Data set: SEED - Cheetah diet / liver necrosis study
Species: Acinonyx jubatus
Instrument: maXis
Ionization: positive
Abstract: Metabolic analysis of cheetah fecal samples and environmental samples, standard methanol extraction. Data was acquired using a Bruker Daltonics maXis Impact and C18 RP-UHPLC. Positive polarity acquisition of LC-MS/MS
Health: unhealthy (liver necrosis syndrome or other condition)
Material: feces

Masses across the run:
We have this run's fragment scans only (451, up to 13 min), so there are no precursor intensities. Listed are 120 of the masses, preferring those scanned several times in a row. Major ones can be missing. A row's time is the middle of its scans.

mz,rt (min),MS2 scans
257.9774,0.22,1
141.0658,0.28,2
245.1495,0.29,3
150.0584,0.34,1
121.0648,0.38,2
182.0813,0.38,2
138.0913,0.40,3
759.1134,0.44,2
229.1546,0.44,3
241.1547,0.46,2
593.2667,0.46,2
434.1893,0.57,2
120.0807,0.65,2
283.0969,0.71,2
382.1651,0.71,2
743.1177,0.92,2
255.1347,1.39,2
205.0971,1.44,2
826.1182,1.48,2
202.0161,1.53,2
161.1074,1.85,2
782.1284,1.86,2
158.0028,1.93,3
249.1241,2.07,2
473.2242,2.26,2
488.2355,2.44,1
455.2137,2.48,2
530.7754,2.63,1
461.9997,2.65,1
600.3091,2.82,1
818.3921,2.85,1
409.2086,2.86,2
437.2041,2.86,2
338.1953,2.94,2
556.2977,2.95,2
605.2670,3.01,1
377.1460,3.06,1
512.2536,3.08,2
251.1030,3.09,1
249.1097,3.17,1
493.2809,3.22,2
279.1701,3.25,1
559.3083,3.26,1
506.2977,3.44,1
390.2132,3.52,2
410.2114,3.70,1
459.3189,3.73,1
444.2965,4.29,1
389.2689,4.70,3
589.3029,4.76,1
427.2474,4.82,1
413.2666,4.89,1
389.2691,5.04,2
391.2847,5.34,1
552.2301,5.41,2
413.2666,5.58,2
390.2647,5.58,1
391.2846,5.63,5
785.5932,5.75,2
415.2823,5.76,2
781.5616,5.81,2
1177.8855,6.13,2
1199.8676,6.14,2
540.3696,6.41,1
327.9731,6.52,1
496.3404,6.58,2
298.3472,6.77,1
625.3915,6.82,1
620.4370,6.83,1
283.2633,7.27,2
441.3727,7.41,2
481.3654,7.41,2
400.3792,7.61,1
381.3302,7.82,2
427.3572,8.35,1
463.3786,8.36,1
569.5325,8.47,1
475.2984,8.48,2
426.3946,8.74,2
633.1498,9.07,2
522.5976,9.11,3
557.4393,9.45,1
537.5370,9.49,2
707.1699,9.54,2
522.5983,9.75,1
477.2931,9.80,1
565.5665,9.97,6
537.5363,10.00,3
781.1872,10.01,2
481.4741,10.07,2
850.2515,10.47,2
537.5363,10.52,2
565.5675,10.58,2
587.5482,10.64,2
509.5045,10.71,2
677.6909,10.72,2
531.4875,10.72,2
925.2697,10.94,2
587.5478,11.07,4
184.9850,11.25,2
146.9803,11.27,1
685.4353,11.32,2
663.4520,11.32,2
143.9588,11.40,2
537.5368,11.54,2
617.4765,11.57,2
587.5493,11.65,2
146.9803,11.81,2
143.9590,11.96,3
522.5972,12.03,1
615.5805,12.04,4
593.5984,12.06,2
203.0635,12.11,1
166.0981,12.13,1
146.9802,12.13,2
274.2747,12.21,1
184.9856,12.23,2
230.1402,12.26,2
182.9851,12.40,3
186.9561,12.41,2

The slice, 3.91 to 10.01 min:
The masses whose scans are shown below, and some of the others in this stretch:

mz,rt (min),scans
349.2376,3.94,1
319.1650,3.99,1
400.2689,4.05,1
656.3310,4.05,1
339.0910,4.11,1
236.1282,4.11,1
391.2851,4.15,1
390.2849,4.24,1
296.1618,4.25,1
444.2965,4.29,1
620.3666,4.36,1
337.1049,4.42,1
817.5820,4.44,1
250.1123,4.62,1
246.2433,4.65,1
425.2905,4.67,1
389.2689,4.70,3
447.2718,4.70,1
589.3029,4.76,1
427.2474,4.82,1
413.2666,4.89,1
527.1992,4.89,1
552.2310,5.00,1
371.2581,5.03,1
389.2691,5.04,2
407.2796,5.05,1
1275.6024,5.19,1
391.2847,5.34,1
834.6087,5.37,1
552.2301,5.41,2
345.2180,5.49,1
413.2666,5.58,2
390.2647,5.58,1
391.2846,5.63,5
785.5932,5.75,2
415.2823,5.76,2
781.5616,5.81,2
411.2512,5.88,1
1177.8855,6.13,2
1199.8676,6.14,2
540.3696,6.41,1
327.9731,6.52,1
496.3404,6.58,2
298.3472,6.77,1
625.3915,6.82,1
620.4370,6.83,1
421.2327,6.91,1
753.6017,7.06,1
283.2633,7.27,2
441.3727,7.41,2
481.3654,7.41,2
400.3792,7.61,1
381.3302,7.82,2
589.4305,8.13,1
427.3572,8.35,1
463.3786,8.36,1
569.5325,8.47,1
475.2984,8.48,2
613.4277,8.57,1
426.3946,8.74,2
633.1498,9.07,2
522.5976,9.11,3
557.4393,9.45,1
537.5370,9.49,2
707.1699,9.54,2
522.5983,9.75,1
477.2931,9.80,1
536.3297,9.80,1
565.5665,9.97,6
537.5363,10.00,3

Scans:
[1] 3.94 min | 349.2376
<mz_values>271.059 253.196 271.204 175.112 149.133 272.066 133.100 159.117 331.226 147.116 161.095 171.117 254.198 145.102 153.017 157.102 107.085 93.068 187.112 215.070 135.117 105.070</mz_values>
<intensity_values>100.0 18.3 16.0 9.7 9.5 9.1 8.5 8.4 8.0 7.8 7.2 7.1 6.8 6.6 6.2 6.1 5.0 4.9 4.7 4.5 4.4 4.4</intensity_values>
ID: Composition C21H33O4+; not identified further. This scan alone may not settle the call. Some main peaks are unassigned, so the spectrum may be mixed.

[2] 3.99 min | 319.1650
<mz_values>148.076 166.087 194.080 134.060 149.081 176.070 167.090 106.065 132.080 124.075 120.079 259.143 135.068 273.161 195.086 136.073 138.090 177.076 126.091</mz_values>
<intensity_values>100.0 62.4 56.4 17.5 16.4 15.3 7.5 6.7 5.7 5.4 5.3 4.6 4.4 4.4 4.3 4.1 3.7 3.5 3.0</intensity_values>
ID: Likely formula C17H22N2O4 ([M+H]+, ion C17H23N2O4+).
Assigned peaks:
m/z 106.065 C7H8N+
m/z 124.075 C7H10NO+
m/z 132.080 C9H10N+
m/z 134.060 C8H8NO+
m/z 148.076 C9H10NO+
m/z 166.087 C9H12NO2+
m/z 176.070 C10H10NO2+
m/z 194.080 C10H12NO3+

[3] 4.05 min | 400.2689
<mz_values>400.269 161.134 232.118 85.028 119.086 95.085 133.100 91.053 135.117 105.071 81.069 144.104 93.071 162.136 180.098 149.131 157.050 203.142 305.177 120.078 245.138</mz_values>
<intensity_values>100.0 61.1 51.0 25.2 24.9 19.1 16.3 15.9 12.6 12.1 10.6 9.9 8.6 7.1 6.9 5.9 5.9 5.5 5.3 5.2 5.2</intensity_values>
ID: Composition C21H38NO6+; not identified further. This scan alone may not settle the call.
Assigned peaks:
m/z 81.069 C6H9+
m/z 85.028 C4H5O2+
m/z 91.053 C7H7+
m/z 93.071 C7H9+
m/z 95.085 C7H11+
m/z 119.086 C9H11+
m/z 135.117 C10H15+
m/z 157.050 C7H9O4+
m/z 203.142 C14H19O+
m/z 232.118 C10H18NO5+
m/z 245.138 C12H21O5+
m/z 400.269 precursor

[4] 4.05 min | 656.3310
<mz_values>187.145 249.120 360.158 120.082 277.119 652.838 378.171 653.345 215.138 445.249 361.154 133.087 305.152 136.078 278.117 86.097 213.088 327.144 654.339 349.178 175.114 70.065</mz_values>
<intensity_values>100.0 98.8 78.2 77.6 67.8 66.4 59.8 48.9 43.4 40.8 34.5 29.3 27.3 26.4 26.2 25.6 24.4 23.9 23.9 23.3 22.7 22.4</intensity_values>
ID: Likely formula C33H45N5O9 ([M+H]+, ion C33H46N5O9+). Likely class: Carboxylic acids and derivatives.
Assigned peaks:
m/z 70.065 C4H8N+
m/z 86.097 C5H12N+
m/z 213.088 C9H13N2O4+
m/z 215.138 C10H19N2O3+
m/z 249.120 C8H17N4O5+
m/z 277.119 C14H17N2O4+
m/z 278.117 C18H16NO2+
m/z 305.152 C19H19N3O+•
m/z 327.144 C16H23O7+
m/z 349.178 C21H23N3O2+•
m/z 378.171 C23H24NO4+
m/z 445.249 C28H33N2O3+
Possible structures for C33H45N5O9 [M+H]+ (probability):
CCC(C)C(NC(=O)C(NC(=O)C(CCC(=O)O)NC(=O)C(N)Cc1ccccc1)C(C)O)C(=O)NC(Cc1ccccc1)C(=O)O (in silico) (12%)
CC(C)CC(NC(=O)C(NC(=O)C(CCC(=O)O)NC(=O)C(N)Cc1ccccc1)C(C)O)C(=O)NC(Cc1ccccc1)C(=O)O (in silico) (7%)
other (81%)

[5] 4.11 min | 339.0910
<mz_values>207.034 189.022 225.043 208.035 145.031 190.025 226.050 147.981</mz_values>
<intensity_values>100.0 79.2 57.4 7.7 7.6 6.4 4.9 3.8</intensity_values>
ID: Likely siloxane background ion.

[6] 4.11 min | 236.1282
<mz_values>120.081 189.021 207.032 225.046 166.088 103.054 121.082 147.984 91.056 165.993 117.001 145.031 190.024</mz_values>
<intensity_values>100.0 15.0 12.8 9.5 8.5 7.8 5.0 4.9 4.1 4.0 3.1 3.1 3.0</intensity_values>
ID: Best ion formula, uncertain: C13H18NO3+. This spectrum alone may not be enough to confirm it.
Assigned peaks:
m/z 103.054 C8H7+
m/z 120.081 C8H10N+
Possible structures for C13H17NO3 [M+H]+ (probability):
Phe-C4:0, CCCC(=O)NC(Cc1ccccc1)C(=O)O (36%)
2-(2-methylpropanoylamino)-3-phenylpropanoic acid, CC(C)C(=O)NC(Cc1ccccc1)C(=O)O (4%)
other (60%)

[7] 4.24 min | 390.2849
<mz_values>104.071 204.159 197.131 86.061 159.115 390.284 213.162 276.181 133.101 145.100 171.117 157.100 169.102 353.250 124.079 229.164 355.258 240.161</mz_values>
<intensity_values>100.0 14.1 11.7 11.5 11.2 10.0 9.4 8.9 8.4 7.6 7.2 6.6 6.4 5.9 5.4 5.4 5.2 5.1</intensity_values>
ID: Low-mass fragments fit 171.117 C13H15+, 133.101 C10H13+, 104.071 C4H10NO2+. Ranked ion formulas (unconfirmed): C20H40NO6+ 0.38. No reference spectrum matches.

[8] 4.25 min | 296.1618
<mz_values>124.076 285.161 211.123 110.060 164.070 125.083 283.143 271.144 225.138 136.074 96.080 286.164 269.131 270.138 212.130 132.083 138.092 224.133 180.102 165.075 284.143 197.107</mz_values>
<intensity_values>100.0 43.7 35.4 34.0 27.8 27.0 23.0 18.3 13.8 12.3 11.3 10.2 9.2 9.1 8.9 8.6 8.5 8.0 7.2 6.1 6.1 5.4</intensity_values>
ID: Low-mass fragments fit 138.092 C8H12NO+, 124.076 C7H10NO+, 110.060 C6H8NO+. No confident formula. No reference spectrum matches.

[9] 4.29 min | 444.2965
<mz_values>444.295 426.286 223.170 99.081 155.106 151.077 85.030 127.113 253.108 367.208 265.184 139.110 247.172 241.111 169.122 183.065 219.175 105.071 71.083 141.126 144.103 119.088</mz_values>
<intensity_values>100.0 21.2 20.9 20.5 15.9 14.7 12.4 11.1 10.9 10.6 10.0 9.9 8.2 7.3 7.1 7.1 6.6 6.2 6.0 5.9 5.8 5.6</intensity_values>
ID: Best ion formula, uncertain: C23H42NO7+. This scan alone may not settle the call.

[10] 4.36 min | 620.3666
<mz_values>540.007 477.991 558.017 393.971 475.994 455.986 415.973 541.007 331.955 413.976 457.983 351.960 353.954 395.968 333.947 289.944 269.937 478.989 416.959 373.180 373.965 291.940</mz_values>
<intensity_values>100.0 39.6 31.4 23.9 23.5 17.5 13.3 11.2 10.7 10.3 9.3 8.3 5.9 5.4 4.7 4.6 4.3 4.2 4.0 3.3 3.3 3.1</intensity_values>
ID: Best ion formula, uncertain: C31H50N5O8+. This scan alone may not settle the call. Some main peaks are unassigned, so the spectrum may be mixed.

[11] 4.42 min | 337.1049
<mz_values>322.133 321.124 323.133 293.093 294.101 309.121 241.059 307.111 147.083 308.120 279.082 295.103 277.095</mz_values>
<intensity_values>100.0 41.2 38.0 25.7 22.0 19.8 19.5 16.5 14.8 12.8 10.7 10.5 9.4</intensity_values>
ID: Likely metal adduct ion.

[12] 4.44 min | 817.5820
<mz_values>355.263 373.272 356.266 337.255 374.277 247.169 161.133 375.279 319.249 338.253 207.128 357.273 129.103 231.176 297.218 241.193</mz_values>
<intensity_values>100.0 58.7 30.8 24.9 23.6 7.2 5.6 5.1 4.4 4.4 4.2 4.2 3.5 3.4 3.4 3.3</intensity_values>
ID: Composition C48H81O10+; not identified further.

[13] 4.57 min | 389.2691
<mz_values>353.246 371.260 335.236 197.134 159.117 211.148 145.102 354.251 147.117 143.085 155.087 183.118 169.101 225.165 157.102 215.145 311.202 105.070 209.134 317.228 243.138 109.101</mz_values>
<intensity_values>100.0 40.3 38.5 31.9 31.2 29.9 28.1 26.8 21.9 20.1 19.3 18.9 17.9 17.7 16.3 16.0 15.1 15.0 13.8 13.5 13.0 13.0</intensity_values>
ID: Composition C24H37O4+; not identified further.

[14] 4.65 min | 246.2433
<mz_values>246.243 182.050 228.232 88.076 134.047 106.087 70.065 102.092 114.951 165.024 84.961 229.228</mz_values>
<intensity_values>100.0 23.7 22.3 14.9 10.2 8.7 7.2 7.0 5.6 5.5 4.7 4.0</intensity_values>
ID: Composition C14H32NO2+; not identified further.
Assigned peaks:
m/z 70.065 C4H8N+
m/z 88.076 C4H10NO+
m/z 102.092 C5H12NO+
m/z 106.087 C4H12NO2+
m/z 228.232 C14H30NO+
m/z 246.243 precursor
Possible structures (probability):
2-[decyl(2-hydroxyethyl)amino]ethanol, CCCCCCCCCCN(CCO)CCO as [M+H]+ (43%)
Myristic acid, CCCCCCCCCCCCCC(=O)O as [M+NH4]+ (12%)
other (45%)

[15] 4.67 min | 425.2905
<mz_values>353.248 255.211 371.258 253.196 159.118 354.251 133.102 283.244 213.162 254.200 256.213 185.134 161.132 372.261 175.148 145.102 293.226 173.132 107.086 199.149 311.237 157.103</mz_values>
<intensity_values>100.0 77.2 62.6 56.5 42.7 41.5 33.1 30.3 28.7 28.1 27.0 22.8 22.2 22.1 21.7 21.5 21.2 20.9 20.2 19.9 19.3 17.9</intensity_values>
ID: Best ion formula, uncertain: C24H41O6+. This ion alone may not settle the call.

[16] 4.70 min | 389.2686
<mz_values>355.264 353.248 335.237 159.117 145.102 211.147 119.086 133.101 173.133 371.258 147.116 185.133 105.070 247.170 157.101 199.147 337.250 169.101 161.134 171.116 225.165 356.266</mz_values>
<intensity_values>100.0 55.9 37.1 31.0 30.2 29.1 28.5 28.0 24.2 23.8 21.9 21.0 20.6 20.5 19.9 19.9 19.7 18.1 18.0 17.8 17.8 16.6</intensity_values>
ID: Composition C24H37O4+; not identified further. Likely class: Steroids and steroid derivatives.
Assigned peaks:
m/z 105.070 C8H9+
m/z 119.086 C9H11+
m/z 133.101 C10H13+
m/z 145.102 C11H13+
m/z 147.116 C11H15+
m/z 157.101 C12H13+
m/z 159.117 C12H15+
m/z 169.101 C13H13+
m/z 171.116 C13H15+
m/z 173.133 C13H17+
m/z 185.133 C14H17+
m/z 199.147 C15H19+
m/z 225.165 C17H21+
m/z 247.170 C16H23O2+
m/z 335.237 C24H31O+
m/z 353.248 C24H33O2+
m/z 371.258 C24H35O3+

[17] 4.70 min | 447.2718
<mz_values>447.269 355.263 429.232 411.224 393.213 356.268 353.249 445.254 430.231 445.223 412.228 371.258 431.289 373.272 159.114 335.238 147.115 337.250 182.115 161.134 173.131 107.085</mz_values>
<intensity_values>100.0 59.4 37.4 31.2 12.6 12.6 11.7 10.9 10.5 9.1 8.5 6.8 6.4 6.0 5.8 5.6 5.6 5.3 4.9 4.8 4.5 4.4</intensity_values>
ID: Precursor loses C2H2O3 to 373.272. No confident formula. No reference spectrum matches.

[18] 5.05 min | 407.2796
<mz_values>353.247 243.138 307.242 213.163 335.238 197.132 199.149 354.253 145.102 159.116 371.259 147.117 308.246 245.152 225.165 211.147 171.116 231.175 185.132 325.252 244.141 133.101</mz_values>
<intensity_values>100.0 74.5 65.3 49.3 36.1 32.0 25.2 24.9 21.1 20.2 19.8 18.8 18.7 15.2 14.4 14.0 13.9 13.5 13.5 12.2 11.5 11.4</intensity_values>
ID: Neutral formula C24H38O5 ([M+H]+); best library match 3-alpha-7-beta-12-keto, SMILES CC12CCC(O)CC1CC(O)C1C2CC(=O)C2(C)C(C(C)CCC(=O)O)CCC12.
Assigned peaks:
m/z 133.101 C10H13+
m/z 145.102 C11H13+
m/z 147.117 C11H15+
m/z 159.116 C12H15+
m/z 171.116 C13H15+
m/z 185.132 C14H17+
m/z 197.132 C15H17+
m/z 199.149 C15H19+
m/z 213.163 C16H21+
m/z 231.175 C16H23O+
m/z 307.242 C23H31+
m/z 325.252 C23H33O+
m/z 335.238 C24H31O+
m/z 353.247 C24H33O2+
m/z 371.259 C24H35O3+

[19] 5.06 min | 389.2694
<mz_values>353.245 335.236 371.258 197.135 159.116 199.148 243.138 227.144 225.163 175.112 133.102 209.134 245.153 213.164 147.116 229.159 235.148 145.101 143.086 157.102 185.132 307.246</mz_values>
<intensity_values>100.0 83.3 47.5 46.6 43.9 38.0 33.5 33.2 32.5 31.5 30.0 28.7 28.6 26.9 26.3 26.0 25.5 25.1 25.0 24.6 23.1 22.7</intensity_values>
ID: Appears at about the same time as scan 18, and the two masses fit one molecule, C24H38O5, as [M+H]+ there and [M+H-H2O]+ here. So this ion is probably C24H37O4+.
Assigned peaks:
m/z 133.102 C10H13+
m/z 143.086 C11H11+
m/z 145.101 C11H13+
m/z 157.102 C12H13+
m/z 159.116 C12H15+
m/z 175.112 C12H15O+
m/z 185.132 C14H17+
m/z 199.148 C15H19+
m/z 213.164 C16H21+
m/z 227.144 C16H19O+
m/z 229.159 C16H21O+
m/z 243.138 C16H19O2+
m/z 245.153 C16H21O2+
m/z 335.236 C24H31O+
m/z 371.258 C24H35O3+

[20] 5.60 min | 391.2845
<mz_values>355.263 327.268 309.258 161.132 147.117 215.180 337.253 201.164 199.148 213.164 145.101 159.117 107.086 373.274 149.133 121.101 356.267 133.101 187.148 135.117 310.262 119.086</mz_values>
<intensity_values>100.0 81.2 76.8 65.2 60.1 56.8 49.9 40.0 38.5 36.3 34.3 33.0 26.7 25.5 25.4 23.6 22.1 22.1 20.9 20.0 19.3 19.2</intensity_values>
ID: 12-Ketolithocholic acid, C24H38O4, [M+H]+, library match (level 2). SMILES CC(CCC(=O)O)C1CCC2C3CCC4CC(O)CCC4(C)C3CC(=O)C12C. Belongs to Steroids and steroid derivatives.
Assigned peaks:
m/z 107.086 C8H11+
m/z 119.086 C9H11+
m/z 121.101 C9H13+
m/z 133.101 C10H13+
m/z 135.117 C10H15+
m/z 145.101 C11H13+
m/z 147.117 C11H15+
m/z 149.133 C11H17+
m/z 159.117 C12H15+
m/z 161.132 C12H17+
m/z 187.148 C14H19+
m/z 199.148 C15H19+
m/z 201.164 C15H21+
m/z 213.164 C16H21+
m/z 215.180 C16H23+
m/z 309.258 C23H33+
m/z 327.268 C23H35O+
m/z 337.253 C24H33O+
m/z 355.263 C24H35O2+
m/z 373.274 C24H37O3+

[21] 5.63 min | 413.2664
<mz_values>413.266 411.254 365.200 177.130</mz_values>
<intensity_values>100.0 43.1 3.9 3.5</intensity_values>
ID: Elutes with scan 20, and the two masses fit one molecule, C24H38O4, as [M+H]+ there and [M+Na]+ here. The ion is then C24H38NaO4+.

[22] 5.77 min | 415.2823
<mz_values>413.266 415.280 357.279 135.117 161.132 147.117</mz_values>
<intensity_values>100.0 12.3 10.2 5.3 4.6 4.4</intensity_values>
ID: Composition C24H40NaO4+; not identified further.

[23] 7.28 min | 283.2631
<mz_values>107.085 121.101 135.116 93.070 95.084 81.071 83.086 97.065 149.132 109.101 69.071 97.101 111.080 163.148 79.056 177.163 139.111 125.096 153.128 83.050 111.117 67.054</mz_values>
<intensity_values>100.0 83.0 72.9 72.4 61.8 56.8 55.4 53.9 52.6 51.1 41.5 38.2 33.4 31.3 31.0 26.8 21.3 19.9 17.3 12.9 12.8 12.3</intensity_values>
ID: Likely formula C18H34O2 ([M+H]+, ion C18H35O2+). Likely class: Fatty Acyls.
Assigned peaks:
m/z 67.054 C5H7+
m/z 69.071 C5H9+
m/z 81.071 C6H9+
m/z 83.050 C5H7O+
m/z 83.086 C6H11+
m/z 93.070 C7H9+
m/z 97.065 C6H9O+
m/z 97.101 C7H13+
m/z 107.085 C8H11+
m/z 109.101 C8H13+
m/z 111.080 C7H11O+
m/z 111.117 C8H15+
m/z 121.101 C9H13+
m/z 125.096 C8H13O+
m/z 135.116 C10H15+
m/z 139.111 C9H15O+
m/z 149.132 C11H17+
m/z 153.128 C10H17O+

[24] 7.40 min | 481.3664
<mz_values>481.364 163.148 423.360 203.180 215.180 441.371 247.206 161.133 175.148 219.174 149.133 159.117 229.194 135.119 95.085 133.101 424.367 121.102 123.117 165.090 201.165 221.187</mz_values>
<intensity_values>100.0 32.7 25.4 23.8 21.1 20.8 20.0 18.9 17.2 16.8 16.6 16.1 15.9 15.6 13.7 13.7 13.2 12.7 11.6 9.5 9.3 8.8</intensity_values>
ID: Likely formula C30H50O3 ([M+Na]+, ion C30H50NaO3+).
Assigned peaks:
m/z 95.085 C7H11+
m/z 121.102 C9H13+
m/z 123.117 C9H15+
m/z 133.101 C10H13+
m/z 149.133 C11H17+
m/z 159.117 C12H15+
m/z 161.133 C12H17+
m/z 163.148 C12H19+
m/z 175.148 C13H19+
m/z 203.180 C15H23+
m/z 215.180 C16H23+
m/z 219.174 C15H23O+
m/z 221.187 C13H26NaO+
m/z 247.206 C17H27O+
m/z 423.360 C28H48NaO+
m/z 424.367 C28H49NaO+•
m/z 481.364 precursor

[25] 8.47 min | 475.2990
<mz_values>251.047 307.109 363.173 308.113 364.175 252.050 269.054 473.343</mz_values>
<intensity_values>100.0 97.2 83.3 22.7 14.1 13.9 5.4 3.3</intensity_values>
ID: Likely formula C28H43O4P ([M+H]+, ion C28H44O4P+). Likely class: Organic phosphoric acids and derivatives.
Assigned peaks:
m/z 251.047 C12H12O4P+
m/z 307.109 C16H20O4P+
m/z 363.173 C20H28O4P+

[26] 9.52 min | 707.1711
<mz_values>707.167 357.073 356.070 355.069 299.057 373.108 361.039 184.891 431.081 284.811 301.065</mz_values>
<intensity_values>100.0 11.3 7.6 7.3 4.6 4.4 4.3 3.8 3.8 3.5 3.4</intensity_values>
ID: Likely siloxane background ion.

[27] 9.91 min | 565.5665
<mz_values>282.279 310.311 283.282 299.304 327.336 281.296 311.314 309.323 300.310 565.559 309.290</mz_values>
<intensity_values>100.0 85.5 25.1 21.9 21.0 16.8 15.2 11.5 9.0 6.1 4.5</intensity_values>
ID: Likely N-[2-(hexadecanoylamino)ethyl]octadecanamide, CCCCCCCCCCCCCCCCCC(=O)NCCNC(=O)CCCCCCCCCCCCCCC or a close isomer (C36H72N2O2, [M+H]+).
Assigned peaks:
m/z 281.296 C18H37N2+
m/z 282.279 C18H36NO+
m/z 309.290 C19H37N2O+
m/z 310.311 C20H40NO+
m/z 327.336 C20H43N2O+

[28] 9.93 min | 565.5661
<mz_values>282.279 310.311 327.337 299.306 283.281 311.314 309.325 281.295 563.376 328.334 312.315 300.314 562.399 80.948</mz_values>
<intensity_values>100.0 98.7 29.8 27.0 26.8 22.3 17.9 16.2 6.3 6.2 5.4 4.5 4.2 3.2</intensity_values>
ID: Likely N-[2-(hexadecanoylamino)ethyl]octadecanamide, CCCCCCCCCCCCCCCCCC(=O)NCCNC(=O)CCCCCCCCCCCCCCC or a close isomer (C36H72N2O2, [M+H]+). Likely class: Fatty Acyls.
Assigned peaks:
m/z 281.295 C18H37N2+
m/z 282.279 C18H36NO+
m/z 299.306 C18H39N2O+
m/z 310.311 C20H40NO+
m/z 327.337 C20H43N2O+

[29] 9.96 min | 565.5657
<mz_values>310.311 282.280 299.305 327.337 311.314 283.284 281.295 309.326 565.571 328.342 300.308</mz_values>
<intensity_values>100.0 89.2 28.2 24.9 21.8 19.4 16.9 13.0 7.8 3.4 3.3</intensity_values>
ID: Likely N-[2-(hexadecanoylamino)ethyl]octadecanamide, CCCCCCCCCCCCCCCCCC(=O)NCCNC(=O)CCCCCCCCCCCCCCC or a close isomer (C36H72N2O2, [M+H]+). Likely class: Fatty Acyls.
Assigned peaks:
m/z 281.295 C18H37N2+
m/z 282.280 C18H36NO+
m/z 299.305 C18H39N2O+
m/z 309.326 C20H41N2+
m/z 310.311 C20H40NO+
m/z 327.337 C20H43N2O+
m/z 565.571 precursor

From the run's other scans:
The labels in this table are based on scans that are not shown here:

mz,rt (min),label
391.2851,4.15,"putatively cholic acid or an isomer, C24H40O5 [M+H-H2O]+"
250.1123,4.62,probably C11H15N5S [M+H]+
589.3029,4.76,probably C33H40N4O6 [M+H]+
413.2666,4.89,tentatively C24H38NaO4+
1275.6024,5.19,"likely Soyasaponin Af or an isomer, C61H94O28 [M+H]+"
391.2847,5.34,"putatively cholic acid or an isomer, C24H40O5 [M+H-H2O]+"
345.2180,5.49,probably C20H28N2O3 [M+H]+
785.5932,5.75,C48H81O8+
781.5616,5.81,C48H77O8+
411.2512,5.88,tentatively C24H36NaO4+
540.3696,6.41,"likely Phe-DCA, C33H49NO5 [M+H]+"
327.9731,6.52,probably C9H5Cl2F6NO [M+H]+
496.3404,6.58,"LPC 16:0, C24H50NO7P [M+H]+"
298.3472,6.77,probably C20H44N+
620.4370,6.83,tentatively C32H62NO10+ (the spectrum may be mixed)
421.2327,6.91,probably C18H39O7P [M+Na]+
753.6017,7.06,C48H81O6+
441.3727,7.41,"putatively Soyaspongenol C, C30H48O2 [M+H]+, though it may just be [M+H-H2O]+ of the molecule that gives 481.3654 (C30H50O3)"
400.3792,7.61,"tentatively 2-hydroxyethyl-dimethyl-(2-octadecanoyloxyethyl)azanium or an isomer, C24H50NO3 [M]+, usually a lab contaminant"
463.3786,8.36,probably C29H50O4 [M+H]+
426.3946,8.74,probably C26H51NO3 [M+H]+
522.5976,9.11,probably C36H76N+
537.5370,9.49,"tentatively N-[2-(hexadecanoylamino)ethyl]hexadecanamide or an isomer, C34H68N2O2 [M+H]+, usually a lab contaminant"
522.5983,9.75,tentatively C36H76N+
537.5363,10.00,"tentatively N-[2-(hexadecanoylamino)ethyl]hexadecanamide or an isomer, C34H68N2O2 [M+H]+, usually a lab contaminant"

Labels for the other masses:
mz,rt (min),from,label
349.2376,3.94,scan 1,probably C21H33O4+ (the spectrum may be mixed)
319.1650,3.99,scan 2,probably C17H22N2O4 [M+H]+
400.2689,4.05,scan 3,probably C21H38NO6+
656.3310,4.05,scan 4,probably C33H45N5O9 [M+H]+
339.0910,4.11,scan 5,probably a siloxane background ion
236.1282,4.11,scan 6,tentatively C13H18NO3+
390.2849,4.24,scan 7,not assigned
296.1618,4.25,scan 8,not assigned
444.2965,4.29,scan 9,tentatively C23H42NO7+
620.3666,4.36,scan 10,tentatively C31H50N5O8+ (the spectrum may be mixed)
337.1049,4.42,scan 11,probably a metal adduct ion
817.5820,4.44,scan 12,probably C48H81O10+
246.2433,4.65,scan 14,C14H32NO2+
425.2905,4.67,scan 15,tentatively C24H41O6+
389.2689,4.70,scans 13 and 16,probably C24H37O4+
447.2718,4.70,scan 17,not assigned
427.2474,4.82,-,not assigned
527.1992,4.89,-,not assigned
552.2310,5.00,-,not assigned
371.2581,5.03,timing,probably [M+H-2H2O]+ of the molecule that gives 407.2796 (putatively 3-alpha-7-beta-12-keto)
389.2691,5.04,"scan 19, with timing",probably [M+H-H2O]+ of the molecule that gives 407.2796 (putatively 3-alpha-7-beta-12-keto)
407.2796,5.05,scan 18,"putatively 3-alpha-7-beta-12-keto, C24H38O5 [M+H]+"
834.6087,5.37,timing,probably [2M+NH4]+ of the molecule that gives 391.2847 (putatively cholic acid or an isomer)
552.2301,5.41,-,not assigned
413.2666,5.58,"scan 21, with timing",probably [M+Na]+ of the molecule that gives 391.2846 (putatively 12-Ketolithocholic acid)
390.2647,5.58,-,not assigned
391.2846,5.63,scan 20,"putatively 12-Ketolithocholic acid, C24H38O4 [M+H]+"
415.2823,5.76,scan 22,probably C24H40NaO4+
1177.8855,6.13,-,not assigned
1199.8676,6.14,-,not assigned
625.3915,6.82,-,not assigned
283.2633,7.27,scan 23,probably C18H34O2 [M+H]+
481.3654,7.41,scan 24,probably C30H50O3 [M+Na]+
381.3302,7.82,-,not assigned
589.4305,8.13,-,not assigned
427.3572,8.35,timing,probably [M+H-2H2O]+ of the molecule that gives 463.3786 (C29H50O4)
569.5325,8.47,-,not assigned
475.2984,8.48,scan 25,probably C28H43O4P [M+H]+
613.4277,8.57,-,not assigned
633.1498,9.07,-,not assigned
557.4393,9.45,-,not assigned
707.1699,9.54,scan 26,probably a siloxane background ion
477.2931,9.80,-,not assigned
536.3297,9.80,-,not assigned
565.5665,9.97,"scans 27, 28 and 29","likely N-[2-(hexadecanoylamino)ethyl]octadecanamide or an isomer, C36H72N2O2 [M+H]+, usually a lab contaminant"

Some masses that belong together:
- At 5.05 min, 3 masses probably come from one molecule, putatively 3-alpha-7-beta-12-keto (C24H38O5): 407.2796 [M+H]+, 389.2691 [M+H-H2O]+ and 371.2581 [M+H-2H2O]+.
- At 5.34 min, 2 masses probably come from one molecule, putatively cholic acid or an isomer (C24H40O5): 391.2847 [M+H-H2O]+ and 834.6087 [2M+NH4]+.
- At 5.63 min, 2 masses probably come from one molecule, putatively 12-Ketolithocholic acid (C24H38O4): 391.2846 [M+H]+ and 413.2666 [M+Na]+.
- At 8.36 min, 2 masses probably come from one molecule, C29H50O4: 463.3786 [M+H]+ and 427.3572 [M+H-2H2O]+.